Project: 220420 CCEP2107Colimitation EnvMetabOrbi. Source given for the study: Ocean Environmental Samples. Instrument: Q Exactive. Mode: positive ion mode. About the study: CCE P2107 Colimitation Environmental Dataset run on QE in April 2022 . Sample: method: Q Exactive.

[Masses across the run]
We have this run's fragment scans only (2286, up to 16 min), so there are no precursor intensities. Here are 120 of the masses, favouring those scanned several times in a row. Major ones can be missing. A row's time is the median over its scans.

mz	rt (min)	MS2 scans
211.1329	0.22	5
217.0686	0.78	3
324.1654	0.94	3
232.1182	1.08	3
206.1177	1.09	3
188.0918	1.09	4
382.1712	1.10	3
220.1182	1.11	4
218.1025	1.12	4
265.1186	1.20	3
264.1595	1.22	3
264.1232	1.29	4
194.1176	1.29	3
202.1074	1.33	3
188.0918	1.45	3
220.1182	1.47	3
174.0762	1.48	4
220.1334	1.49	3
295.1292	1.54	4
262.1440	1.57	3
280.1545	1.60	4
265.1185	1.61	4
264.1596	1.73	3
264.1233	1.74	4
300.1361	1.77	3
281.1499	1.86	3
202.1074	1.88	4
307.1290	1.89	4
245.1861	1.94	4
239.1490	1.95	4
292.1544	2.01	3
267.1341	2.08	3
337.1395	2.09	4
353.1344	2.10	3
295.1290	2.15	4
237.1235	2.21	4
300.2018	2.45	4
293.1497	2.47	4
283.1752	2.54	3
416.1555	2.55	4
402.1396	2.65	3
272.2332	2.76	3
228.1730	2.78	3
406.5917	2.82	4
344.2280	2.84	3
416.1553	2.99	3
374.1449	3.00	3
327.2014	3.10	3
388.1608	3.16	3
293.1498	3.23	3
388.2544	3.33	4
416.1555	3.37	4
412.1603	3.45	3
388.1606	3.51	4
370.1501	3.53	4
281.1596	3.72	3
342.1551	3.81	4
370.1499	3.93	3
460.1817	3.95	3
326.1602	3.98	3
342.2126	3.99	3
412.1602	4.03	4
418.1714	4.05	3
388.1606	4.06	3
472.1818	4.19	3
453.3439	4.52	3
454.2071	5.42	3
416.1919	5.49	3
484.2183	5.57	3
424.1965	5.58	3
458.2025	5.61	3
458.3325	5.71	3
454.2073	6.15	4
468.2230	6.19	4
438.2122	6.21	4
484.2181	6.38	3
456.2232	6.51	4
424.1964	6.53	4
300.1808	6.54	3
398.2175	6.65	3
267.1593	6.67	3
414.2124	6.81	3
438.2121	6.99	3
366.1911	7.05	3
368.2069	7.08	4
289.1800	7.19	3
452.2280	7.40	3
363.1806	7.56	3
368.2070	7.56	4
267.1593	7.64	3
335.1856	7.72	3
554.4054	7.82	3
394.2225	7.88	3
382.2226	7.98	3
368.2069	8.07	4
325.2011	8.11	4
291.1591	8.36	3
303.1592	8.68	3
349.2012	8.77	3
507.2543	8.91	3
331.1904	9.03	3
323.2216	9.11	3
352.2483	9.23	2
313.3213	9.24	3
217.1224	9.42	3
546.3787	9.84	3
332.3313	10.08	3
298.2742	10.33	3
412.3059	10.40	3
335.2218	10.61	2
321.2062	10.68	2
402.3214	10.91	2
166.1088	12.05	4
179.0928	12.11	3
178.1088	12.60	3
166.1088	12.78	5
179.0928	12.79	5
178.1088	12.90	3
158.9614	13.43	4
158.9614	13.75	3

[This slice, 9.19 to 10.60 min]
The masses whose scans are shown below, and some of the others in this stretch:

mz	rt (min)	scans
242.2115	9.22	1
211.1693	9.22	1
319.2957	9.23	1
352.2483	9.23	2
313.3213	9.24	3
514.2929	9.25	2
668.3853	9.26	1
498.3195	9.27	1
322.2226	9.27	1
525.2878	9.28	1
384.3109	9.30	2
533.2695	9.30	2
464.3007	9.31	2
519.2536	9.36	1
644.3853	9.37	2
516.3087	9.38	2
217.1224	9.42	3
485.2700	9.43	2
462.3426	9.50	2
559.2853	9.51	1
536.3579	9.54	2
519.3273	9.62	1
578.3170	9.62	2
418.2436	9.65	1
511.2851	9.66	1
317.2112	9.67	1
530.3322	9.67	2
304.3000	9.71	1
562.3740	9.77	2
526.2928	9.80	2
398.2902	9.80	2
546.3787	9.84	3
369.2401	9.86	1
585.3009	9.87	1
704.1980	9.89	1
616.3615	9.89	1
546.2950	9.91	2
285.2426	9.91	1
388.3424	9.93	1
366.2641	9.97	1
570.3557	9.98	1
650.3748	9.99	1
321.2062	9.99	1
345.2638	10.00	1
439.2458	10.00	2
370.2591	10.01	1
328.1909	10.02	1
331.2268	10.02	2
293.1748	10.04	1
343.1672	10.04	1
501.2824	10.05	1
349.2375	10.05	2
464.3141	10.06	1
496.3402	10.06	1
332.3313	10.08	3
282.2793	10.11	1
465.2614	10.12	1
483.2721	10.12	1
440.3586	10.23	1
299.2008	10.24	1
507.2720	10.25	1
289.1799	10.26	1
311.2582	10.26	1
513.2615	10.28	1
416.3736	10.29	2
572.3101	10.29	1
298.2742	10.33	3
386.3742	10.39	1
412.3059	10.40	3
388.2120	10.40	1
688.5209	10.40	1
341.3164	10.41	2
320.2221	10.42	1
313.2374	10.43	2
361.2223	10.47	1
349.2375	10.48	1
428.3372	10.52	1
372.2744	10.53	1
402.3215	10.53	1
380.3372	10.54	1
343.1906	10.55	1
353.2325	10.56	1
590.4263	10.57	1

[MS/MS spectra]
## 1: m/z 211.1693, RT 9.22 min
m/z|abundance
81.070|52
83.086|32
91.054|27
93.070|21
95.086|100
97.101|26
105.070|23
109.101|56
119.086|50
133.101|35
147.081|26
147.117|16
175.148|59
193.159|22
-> Likely the lipid FA 13:1;O (C13H24O3, [M+H-H2O]+). Confidence 0.72.
Assigned peaks:
- m/z 81.070 C6H9+ (loss of C7H14O2)
- m/z 83.086 C6H11+ (loss of C7H12O2)
- m/z 91.054 C7H7+
- m/z 93.070 C7H9+ (loss of C6H14O2)
- m/z 95.086 C7H11+ (loss of C6H12O2)
- m/z 97.101 C7H13+ (loss of C6H10O2)
- m/z 105.070 C8H9+
- m/z 109.101 C8H13+ (loss of C5H10O2)
- m/z 133.101 C10H13+
- m/z 147.117 C11H15+
- m/z 175.148 C13H19+ (loss of 2 H2O)
- m/z 193.159 C13H21O+ (loss of H2O)

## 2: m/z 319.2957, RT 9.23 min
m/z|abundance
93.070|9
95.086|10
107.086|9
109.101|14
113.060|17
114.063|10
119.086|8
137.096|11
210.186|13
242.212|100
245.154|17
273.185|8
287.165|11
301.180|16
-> By mass alone: 119.086 C9H11+, 113.060 C6H9O2+, 109.101 C8H13+, 107.086 C8H11+, 95.086 C7H11+, 93.070 C7H9+. Tentative formulas, best first: C17H39N2O3+, score 0.08. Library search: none.

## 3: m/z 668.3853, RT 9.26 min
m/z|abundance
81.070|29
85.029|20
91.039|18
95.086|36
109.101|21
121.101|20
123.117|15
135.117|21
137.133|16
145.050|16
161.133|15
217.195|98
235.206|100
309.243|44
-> Ion formula probably C31H58NO14+.
Assigned peaks:
- m/z 81.070 C6H9+
- m/z 85.029 C4H5O2+
- m/z 91.039 C3H7O3+
- m/z 95.086 C7H11+
- m/z 109.101 C8H13+
- m/z 121.101 C9H13+
- m/z 123.117 C9H15+
- m/z 135.117 C10H15+
- m/z 137.133 C10H17+
- m/z 145.050 C6H9O4+
- m/z 161.133 C12H17+
- m/z 217.195 C16H25+
- m/z 235.206 C16H27O+
- m/z 309.243 C19H33O3+

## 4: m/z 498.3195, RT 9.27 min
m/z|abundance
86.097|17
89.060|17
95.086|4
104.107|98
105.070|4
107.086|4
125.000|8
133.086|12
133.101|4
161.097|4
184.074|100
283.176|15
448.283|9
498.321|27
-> Tentatively the lipid LPC 15:0;O (C23H48NO8P, [M+H]+). Confidence 0.84.
Assigned peaks:
- m/z 86.097 C5H12N+
- m/z 89.060 C4H9O2+
- m/z 104.107 C5H14NO+
- m/z 107.086 C8H11+
- m/z 125.000 C2H6O4P+
- m/z 133.086 C6H13O3+
- m/z 184.074 C5H15NO4P+
- m/z 448.283 C22H43NO6P+
- m/z 498.321 precursor

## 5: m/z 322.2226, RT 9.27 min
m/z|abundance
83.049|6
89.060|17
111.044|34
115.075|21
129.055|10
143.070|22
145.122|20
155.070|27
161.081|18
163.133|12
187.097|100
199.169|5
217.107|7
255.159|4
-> Composition C15H32NO6+; not identified further. Confidence 1.00.
Assigned peaks:
- m/z 83.049 C5H7O+
- m/z 89.060 C4H9O2+
- m/z 111.044 C6H7O2+
- m/z 115.075 C6H11O2+
- m/z 129.055 C6H9O3+
- m/z 143.070 C7H11O3+
- m/z 145.122 C8H17O2+ (loss of C7H15NO4)
- m/z 155.070 C8H11O3+
- m/z 161.081 C7H13O4+ (loss of C8H19NO2)
- m/z 163.133 C8H19O3+ (loss of C7H13NO3)
- m/z 199.169 C12H23O2+ (loss of C3H9NO4)

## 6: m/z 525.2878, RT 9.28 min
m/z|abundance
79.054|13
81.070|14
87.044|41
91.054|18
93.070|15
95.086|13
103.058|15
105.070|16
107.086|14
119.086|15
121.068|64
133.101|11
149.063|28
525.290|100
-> Tentative formulas, best first: C28H45O7S+, score 0.72. The first would be C28H44O7S as [M+H]+. Under C28H45O7S+: assigned product ions: 149.063 C6H13O2S+, 133.101 C10H13+, 121.068 C5H13OS+, 119.086 C9H11+, 107.086 C8H11+, 105.070 C8H9+, 103.058 C5H11S+, 95.086 C7H11+, 93.070 C7H9+, 91.054 C7H7+, 87.044 C4H7O2+, 81.070 C6H9+, 79.054 C6H7+. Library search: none.

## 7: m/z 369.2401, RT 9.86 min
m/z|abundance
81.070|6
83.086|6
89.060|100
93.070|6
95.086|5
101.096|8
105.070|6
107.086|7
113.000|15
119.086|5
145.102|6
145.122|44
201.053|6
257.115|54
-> By mass alone: 145.122 C8H17O2+, 119.086 C9H11+, 107.086 C8H11+, 105.070 C8H9+, 101.096 C6H13O+, 95.086 C7H11+, 93.070 C7H9+, 89.060 C4H9O2+, 83.086 C6H11+, 81.070 C6H9+. Commonly read as 89.060 (polyethylene glycol unit), though other structures fit. Tentative formulas, best first: C17H38O6P+, score 0.28; C22H34NaO3+, score 0.21. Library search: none.

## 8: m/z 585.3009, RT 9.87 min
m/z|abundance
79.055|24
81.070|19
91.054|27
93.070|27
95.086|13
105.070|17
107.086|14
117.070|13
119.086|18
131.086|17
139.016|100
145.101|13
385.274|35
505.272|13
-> By mass alone: 145.101 C11H13+, 131.086 C10H11+, 119.086 C9H11+, 117.070 C9H9+, 107.086 C8H11+, 105.070 C8H9+, 95.086 C7H11+, 93.070 C7H9+, 91.054 C7H7+, 81.070 C6H9+, 79.055 C6H7+. Commonly read as 91.054 (benzyl or tropylium), though other structures fit. Formula: undetermined. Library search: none.

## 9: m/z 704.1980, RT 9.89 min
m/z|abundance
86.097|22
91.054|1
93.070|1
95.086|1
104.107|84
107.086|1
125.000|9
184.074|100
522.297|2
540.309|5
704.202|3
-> By mass alone: 104.107 C5H14NO+, 86.097 C5H12N+. Commonly read as 104.107 (choline), though other structures fit. Formula: undetermined. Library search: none.

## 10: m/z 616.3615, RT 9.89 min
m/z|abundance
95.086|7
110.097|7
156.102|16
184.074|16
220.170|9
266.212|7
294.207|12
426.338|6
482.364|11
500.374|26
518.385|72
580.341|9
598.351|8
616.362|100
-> Losses from the precursor: H2O to 598.351, 2 H2O to 580.341, H3PO4 to 518.385. By mass alone: 156.102 C8H14NO2+, 110.097 C7H12N+, 95.086 C7H11+. Tentative formulas, best first: C33H55KNO7+, score 0.24. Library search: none.

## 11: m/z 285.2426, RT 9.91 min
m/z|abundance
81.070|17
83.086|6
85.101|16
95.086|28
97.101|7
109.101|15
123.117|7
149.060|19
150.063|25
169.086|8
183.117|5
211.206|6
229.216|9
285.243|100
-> Tentatively the lipid MG 14:0 (C17H34O4, [M+H-H2O]+). Confidence 0.65.
Assigned peaks:
- m/z 81.070 C6H9+
- m/z 83.086 C6H11+
- m/z 85.101 C6H13+
- m/z 95.086 C7H11+ (loss of C10H22O3)
- m/z 97.101 C7H13+ (loss of C10H20O3)
- m/z 109.101 C8H13+ (loss of C9H20O3)
- m/z 123.117 C9H15+ (loss of C8H18O3)
- m/z 211.206 C14H27O+ (loss of C3H6O2)
- m/z 229.216 C14H29O2+ (loss of C3H4O)
- m/z 285.243 precursor

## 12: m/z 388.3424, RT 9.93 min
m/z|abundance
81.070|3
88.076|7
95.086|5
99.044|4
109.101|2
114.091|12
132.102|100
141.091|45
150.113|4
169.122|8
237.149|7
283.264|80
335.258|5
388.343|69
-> [M+H]+ of C22H45NO4; a weak lead is 2-[bis(2-hydroxyethyl)amino]ethyl hexadecanoate, CCCCCCCCCCCCCCCC(=O)OCCN(CCO)CCO or something close to it. Confidence 0.50.
Chance of each structure for C22H45NO4 [M+H]+:
- 2-[bis(2-hydroxyethyl)amino]ethyl hexadecanoate, CCCCCCCCCCCCCCCC(=O)OCCN(CCO)CCO (0.43)
- not listed (0.57)
Assigned peaks:
- m/z 88.076 C4H10NO+
- m/z 95.086 C7H11+
- m/z 99.044 C5H7O2+
- m/z 114.091 C6H12NO+
- m/z 132.102 C6H14NO2+
- m/z 141.091 C8H13O2+
- m/z 169.122 C10H17O2+
- m/z 283.264 C18H35O2+ (loss of C4H11NO2)
- m/z 388.343 precursor

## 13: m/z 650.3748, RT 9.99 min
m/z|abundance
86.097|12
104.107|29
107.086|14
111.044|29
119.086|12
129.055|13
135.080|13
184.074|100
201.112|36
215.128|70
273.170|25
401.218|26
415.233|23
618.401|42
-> By mass alone: 135.080 C9H11O+, 129.055 C6H9O3+, 119.086 C9H11+, 111.044 C6H7O2+, 107.086 C8H11+, 104.107 C5H14NO+, 86.097 C5H12N+. Commonly read as 104.107 (choline), though other structures fit. Formula: undetermined. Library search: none.

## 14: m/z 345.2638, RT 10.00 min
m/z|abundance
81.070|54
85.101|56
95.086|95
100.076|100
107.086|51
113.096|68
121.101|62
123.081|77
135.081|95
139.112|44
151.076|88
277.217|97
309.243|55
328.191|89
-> Ion C19H37O5+, likely [M+H]+ of C19H36O5; structure open. This scan alone may not settle the call. Confidence 0.76.
Assigned peaks:
- m/z 81.070 C6H9+
- m/z 85.101 C6H13+
- m/z 95.086 C7H11+
- m/z 107.086 C8H11+
- m/z 113.096 C7H13O+
- m/z 121.101 C9H13+
- m/z 123.081 C8H11O+
- m/z 135.081 C9H11O+
- m/z 139.112 C9H15O+
- m/z 151.076 C9H11O2+
- m/z 277.217 C18H29O2+
- m/z 309.243 C19H33O3+ (loss of 2 H2O)

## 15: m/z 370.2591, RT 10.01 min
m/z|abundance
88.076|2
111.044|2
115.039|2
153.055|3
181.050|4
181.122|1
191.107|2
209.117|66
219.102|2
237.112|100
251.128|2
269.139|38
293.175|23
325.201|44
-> Ion formula probably C20H36NO5+. Confidence 0.60.
Assigned peaks:
- m/z 209.117 C12H17O3+ (loss of C8H19NO2)
- m/z 269.139 C14H21O5+ (loss of C6H15N)
- m/z 293.175 C17H25O4+
- m/z 325.201 C18H29O5+ (loss of C2H7N)

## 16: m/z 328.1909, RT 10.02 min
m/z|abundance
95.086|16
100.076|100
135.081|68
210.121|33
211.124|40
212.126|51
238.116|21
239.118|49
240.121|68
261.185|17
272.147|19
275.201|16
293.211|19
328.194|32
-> Composition C20H26NO3+; not identified further.

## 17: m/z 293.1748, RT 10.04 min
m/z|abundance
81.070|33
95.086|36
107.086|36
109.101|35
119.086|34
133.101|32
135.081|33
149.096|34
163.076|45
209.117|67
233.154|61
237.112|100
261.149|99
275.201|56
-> Ion C17H25O4+, likely [M+H]+ of C17H24O4; structure open. Confidence 0.82.
Assigned peaks:
- m/z 81.070 C6H9+
- m/z 95.086 C7H11+ (loss of C10H14O4)
- m/z 107.086 C8H11+ (loss of C9H14O4)
- m/z 109.101 C8H13+ (loss of C9H12O4)
- m/z 119.086 C9H11+ (loss of C8H14O4)
- m/z 133.101 C10H13+ (loss of C7H12O4)
- m/z 135.081 C9H11O+ (loss of C8H14O3)
- m/z 149.096 C10H13O+ (loss of C7H12O3)
- m/z 163.076 C10H11O2+ (loss of C7H14O2)
- m/z 209.117 C12H17O3+ (loss of C5H8O)
- m/z 233.154 C15H21O2+ (loss of C2H4O2)
- m/z 237.112 C13H17O4+ (loss of C4H8)
- m/z 261.149 C16H21O3+ (loss of CH4O)

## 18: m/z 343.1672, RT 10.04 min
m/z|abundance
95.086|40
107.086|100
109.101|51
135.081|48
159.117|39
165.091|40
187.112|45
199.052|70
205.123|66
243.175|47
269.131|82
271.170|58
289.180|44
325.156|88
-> Ion formula probably C18H28ClO4+. Possibly formed in the source. Confidence 0.60.
Assigned peaks:
- m/z 95.086 C7H11+
- m/z 107.086 C8H11+
- m/z 109.101 C8H13+
- m/z 135.081 C9H11O+
- m/z 159.117 C12H15+ (loss of C6H13ClO4)
- m/z 165.091 C10H13O2+ (loss of C8H15ClO2)
- m/z 187.112 C13H15O+
- m/z 199.052 C10H12ClO2+ (loss of C8H16O2)
- m/z 205.123 C13H17O2+ (loss of C5H11ClO2)
- m/z 243.175 C17H23O+
- m/z 269.131 C15H22ClO2+ (loss of C3H6O2)
- m/z 271.170 C18H23O2+
- m/z 289.180 C18H25O3+
- m/z 325.156 C18H26ClO3+ (loss of H2O)

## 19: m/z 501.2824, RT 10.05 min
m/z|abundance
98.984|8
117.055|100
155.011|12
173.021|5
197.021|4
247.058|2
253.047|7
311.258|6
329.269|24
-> Tentatively the lipid LPG 16:0;O (C22H45O10P, [M+H]+). Confidence 0.63.
Assigned peaks:
- m/z 98.984 H4O4P+
- m/z 117.055 C5H9O3+
- m/z 155.011 C3H8O5P+
- m/z 173.021 C3H10O6P+
- m/z 197.021 C5H10O6P+
- m/z 253.047 C8H14O7P+
- m/z 311.258 C19H35O3+
- m/z 329.269 C19H37O4+ (loss of C3H9O6P)

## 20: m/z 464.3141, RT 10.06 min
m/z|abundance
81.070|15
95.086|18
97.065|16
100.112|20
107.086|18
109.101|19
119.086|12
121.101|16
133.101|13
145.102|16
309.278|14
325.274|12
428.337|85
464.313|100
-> Losses from the precursor: HCl to 428.337. By mass alone: 145.102 C11H13+, 133.101 C10H13+, 121.101 C9H13+, 119.086 C9H11+, 109.101 C8H13+, 107.086 C8H11+, 100.112 C6H14N+, 97.065 C6H9O+, 95.086 C7H11+, 81.070 C6H9+. Formula: undetermined. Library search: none.

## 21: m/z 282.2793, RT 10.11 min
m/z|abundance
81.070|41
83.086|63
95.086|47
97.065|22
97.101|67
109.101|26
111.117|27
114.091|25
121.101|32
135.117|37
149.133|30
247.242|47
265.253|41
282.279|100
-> Tentatively the lipid FA 18:1 amide (C18H35NO, [M+H]+). Confidence 0.52.
Assigned peaks:
- m/z 81.070 C6H9+
- m/z 83.086 C6H11+ (loss of C12H25NO)
- m/z 95.086 C7H11+ (loss of C11H25NO)
- m/z 97.065 C6H9O+ (loss of C12H27N)
- m/z 97.101 C7H13+ (loss of C11H23NO)
- m/z 109.101 C8H13+ (loss of C10H23NO)
- m/z 111.117 C8H15+ (loss of C10H21NO)
- m/z 114.091 C6H12NO+ (loss of C12H24)
- m/z 121.101 C9H13+
- m/z 135.117 C10H15+
- m/z 149.133 C11H17+
- m/z 247.242 C18H31+ (loss of H2O + NH3)
- m/z 265.253 C18H33O+ (loss of NH3)
- m/z 282.279 precursor

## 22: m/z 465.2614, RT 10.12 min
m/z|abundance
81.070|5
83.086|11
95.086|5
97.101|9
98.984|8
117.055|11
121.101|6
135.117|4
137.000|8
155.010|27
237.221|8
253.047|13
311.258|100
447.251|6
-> Ion formula probably C22H42O8P+. Confidence 0.81.
Assigned peaks:
- m/z 81.070 C6H9+
- m/z 83.086 C6H11+
- m/z 95.086 C7H11+
- m/z 97.101 C7H13+
- m/z 98.984 H4O4P+
- m/z 117.055 C5H9O3+
- m/z 121.101 C9H13+
- m/z 135.117 C10H15+
- m/z 137.000 C3H6O4P+
- m/z 155.010 C3H8O5P+
- m/z 237.221 C16H29O+
- m/z 253.047 C8H14O7P+
- m/z 311.258 C19H35O3+ (loss of C3H7O5P)
- m/z 447.251 C22H40O7P+ (loss of H2O)

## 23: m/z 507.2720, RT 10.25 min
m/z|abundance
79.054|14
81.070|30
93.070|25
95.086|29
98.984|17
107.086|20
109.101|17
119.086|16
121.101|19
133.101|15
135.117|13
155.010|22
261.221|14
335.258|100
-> Likely the lipid LPG 18:3 (C24H43O9P, [M+H]+). Confidence 0.89.
Assigned peaks:
- m/z 79.054 C6H7+
- m/z 81.070 C6H9+
- m/z 93.070 C7H9+
- m/z 95.086 C7H11+
- m/z 98.984 H4O4P+
- m/z 107.086 C8H11+
- m/z 109.101 C8H13+
- m/z 119.086 C9H11+
- m/z 121.101 C9H13+
- m/z 133.101 C10H13+
- m/z 135.117 C10H15+
- m/z 155.010 C3H8O5P+
- m/z 261.221 C18H29O+
- m/z 335.258 C21H35O3+ (loss of C3H9O6P)

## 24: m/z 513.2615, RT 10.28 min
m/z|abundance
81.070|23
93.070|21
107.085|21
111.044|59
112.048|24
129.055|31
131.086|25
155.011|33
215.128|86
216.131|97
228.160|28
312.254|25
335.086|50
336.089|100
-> Composition C26H42O8P+; not identified further. Another ion of the same compound would help confirm this. Confidence 0.95.
Assigned peaks:
- m/z 81.070 C6H9+
- m/z 93.070 C7H9+
- m/z 107.085 C8H11+
- m/z 111.044 C6H7O2+
- m/z 129.055 C6H9O3+
- m/z 131.086 C10H11+
- m/z 155.011 C3H8O5P+
- m/z 215.128 C11H19O4+

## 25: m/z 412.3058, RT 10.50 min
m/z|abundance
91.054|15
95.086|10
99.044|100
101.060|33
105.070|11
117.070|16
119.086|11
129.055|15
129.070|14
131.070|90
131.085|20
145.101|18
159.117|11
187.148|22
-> Composition C23H42NO5+; not identified further. Confidence 0.99.
Assigned peaks:
- m/z 91.054 C7H7+
- m/z 95.086 C7H11+
- m/z 99.044 C5H7O2+
- m/z 101.060 C5H9O2+
- m/z 105.070 C8H9+
- m/z 117.070 C9H9+
- m/z 119.086 C9H11+
- m/z 129.055 C6H9O3+
- m/z 129.070 C10H9+
- m/z 131.070 C6H11O3+
- m/z 131.085 C10H11+
- m/z 145.101 C11H13+
- m/z 159.117 C12H15+
- m/z 187.148 C14H19+

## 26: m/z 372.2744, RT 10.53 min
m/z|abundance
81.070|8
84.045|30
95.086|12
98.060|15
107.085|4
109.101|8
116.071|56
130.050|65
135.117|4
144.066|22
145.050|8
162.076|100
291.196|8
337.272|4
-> Ion C20H38NO5+, likely [M+H]+ of C20H37NO5; structure open. Confidence 0.99.
Assigned peaks:
- m/z 81.070 C6H9+
- m/z 84.045 C4H6NO+
- m/z 95.086 C7H11+
- m/z 98.060 C5H8NO+
- m/z 107.085 C8H11+
- m/z 109.101 C8H13+
- m/z 116.071 C5H10NO2+
- m/z 130.050 C5H8NO3+
- m/z 135.117 C10H15+
- m/z 144.066 C6H10NO3+
- m/z 145.050 C6H9O4+
- m/z 162.076 C6H12NO4+
- m/z 291.196 C18H27O3+

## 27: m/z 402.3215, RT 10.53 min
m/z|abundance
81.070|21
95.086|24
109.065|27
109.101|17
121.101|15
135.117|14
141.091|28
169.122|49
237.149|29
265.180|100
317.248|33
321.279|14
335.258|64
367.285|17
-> Ion C22H44NO5+, likely [M+NH4]+ of C22H40O5; structure open. Confidence 0.90.
Assigned peaks:
- m/z 81.070 C6H9+
- m/z 95.086 C7H11+
- m/z 109.065 C7H9O+
- m/z 109.101 C8H13+
- m/z 121.101 C9H13+
- m/z 135.117 C10H15+
- m/z 141.091 C8H13O2+
- m/z 169.122 C10H17O2+
- m/z 317.248 C21H33O2+
- m/z 321.279 C21H37O2+
- m/z 335.258 C21H35O3+
- m/z 367.285 C22H39O4+ (loss of H2O + NH3)

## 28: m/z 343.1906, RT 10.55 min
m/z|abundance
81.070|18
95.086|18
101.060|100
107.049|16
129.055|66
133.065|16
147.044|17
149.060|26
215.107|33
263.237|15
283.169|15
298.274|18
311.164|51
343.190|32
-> Composition C21H27O4+; not identified further. Confidence 0.99.
Assigned peaks:
- m/z 81.070 C6H9+
- m/z 95.086 C7H11+
- m/z 101.060 C5H9O2+
- m/z 107.049 C7H7O+
- m/z 129.055 C6H9O3+
- m/z 133.065 C9H9O+
- m/z 147.044 C9H7O2+ (loss of C12H20O2)
- m/z 149.060 C9H9O2+ (loss of C12H18O2)
- m/z 215.107 C14H15O2+ (loss of C7H12O2)
- m/z 283.169 C19H23O2+ (loss of C2H4O2)
- m/z 311.164 C20H23O3+ (loss of CH4O)
- m/z 343.190 precursor

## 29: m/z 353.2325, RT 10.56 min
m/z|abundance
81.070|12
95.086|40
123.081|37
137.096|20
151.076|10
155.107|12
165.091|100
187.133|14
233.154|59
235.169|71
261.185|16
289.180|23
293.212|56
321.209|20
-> Composition C20H33O5+; not identified further. Confidence 1.00.
Assigned peaks:
- m/z 81.070 C6H9+
- m/z 95.086 C7H11+
- m/z 123.081 C8H11O+
- m/z 137.096 C9H13O+
- m/z 151.076 C9H11O2+
- m/z 155.107 C9H15O2+ (loss of C11H18O3)
- m/z 165.091 C10H13O2+ (loss of C10H20O3)
- m/z 187.133 C10H19O3+ (loss of C10H14O2)
- m/z 233.154 C15H21O2+ (loss of C5H12O3)
- m/z 235.169 C15H23O2+ (loss of C5H10O3)
- m/z 261.185 C17H25O2+ (loss of C3H8O3)
- m/z 289.180 C18H25O3+
- m/z 293.212 C18H29O3+ (loss of C2H4O2)

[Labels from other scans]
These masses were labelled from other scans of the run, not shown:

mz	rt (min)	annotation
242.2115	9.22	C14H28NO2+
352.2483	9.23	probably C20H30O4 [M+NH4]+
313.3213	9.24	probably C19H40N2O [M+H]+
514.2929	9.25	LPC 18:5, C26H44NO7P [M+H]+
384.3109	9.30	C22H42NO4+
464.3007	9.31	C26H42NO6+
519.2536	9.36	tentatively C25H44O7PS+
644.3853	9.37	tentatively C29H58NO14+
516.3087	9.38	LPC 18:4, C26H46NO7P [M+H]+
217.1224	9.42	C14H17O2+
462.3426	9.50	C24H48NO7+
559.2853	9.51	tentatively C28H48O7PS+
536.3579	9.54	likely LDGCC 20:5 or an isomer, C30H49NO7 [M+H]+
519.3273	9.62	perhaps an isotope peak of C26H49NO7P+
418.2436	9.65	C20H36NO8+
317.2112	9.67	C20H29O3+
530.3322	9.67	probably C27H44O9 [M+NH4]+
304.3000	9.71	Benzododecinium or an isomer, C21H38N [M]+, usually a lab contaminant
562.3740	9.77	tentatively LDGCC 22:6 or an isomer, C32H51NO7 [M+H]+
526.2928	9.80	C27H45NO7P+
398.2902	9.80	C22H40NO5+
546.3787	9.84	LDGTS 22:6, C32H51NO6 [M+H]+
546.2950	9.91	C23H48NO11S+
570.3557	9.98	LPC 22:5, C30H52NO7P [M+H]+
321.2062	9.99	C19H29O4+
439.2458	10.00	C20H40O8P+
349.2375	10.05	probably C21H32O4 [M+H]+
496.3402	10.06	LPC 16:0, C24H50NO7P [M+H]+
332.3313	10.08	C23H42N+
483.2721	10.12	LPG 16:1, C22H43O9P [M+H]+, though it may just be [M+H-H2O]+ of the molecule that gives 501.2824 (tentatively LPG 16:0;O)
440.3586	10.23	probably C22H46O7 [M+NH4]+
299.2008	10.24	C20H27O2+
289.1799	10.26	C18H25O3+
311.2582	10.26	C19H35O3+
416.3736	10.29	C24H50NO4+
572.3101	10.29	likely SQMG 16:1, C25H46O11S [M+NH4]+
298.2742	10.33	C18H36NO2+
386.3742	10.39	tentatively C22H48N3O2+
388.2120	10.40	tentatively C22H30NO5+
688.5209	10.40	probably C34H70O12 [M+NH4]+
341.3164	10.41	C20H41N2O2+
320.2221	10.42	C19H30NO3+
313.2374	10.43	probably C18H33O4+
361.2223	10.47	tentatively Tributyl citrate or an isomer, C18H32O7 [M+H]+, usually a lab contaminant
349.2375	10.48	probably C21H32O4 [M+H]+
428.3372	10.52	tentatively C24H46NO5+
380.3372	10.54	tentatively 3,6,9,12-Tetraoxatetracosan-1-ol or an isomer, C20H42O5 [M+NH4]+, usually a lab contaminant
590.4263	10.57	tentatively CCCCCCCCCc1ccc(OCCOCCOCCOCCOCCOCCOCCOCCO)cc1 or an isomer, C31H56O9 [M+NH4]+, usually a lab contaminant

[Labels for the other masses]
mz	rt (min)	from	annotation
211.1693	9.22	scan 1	likely FA 13:1;O, C13H24O3 [M+H-H2O]+
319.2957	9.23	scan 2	unlabelled
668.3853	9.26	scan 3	tentatively C31H58NO14+
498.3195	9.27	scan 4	tentatively LPC 15:0;O, C23H48NO8P [M+H]+
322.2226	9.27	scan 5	C15H32NO6+
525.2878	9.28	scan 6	unlabelled
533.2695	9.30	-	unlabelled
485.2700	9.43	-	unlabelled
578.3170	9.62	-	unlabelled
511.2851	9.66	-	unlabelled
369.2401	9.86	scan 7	unlabelled
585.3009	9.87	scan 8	unlabelled
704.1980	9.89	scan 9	unlabelled
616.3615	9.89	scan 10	unlabelled
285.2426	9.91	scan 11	tentatively MG 14:0, C17H34O4 [M+H-H2O]+
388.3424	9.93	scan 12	tentatively 2-[bis(2-hydroxyethyl)amino]ethyl hexadecanoate or an isomer, C22H45NO4 [M+H]+, usually a lab contaminant
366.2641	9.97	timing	probably [M+NH4]+ of the molecule that gives 349.2375 (C21H32O4)
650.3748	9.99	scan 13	unlabelled
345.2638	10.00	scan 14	probably C19H36O5 [M+H]+
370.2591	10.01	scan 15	tentatively C20H36NO5+
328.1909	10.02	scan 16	probably C20H26NO3+
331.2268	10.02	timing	probably [M+H-H2O]+ of the molecule that gives 349.2375 (C21H32O4)
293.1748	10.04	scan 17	probably C17H24O4 [M+H]+
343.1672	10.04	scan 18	tentatively C18H28ClO4+
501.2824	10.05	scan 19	tentatively LPG 16:0;O, C22H45O10P [M+H]+
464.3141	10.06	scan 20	unlabelled
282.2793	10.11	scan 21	tentatively FA 18:1 amide, C18H35NO [M+H]+, usually a lab contaminant
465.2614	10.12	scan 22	tentatively C22H42O8P+
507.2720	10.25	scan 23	likely LPG 18:3, C24H43O9P [M+H]+
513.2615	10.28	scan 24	probably C26H42O8P+
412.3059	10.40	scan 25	C23H42NO5+
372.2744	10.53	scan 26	probably C20H37NO5 [M+H]+
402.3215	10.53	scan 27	probably C22H40O5 [M+NH4]+
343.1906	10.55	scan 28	C21H27O4+
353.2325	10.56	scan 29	C20H33O5+

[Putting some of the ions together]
- At 10.05 min, 3 masses probably come from one molecule, C21H32O4: 349.2375 [M+H]+, 366.2641 [M+NH4]+ and 331.2268 [M+H-H2O]+.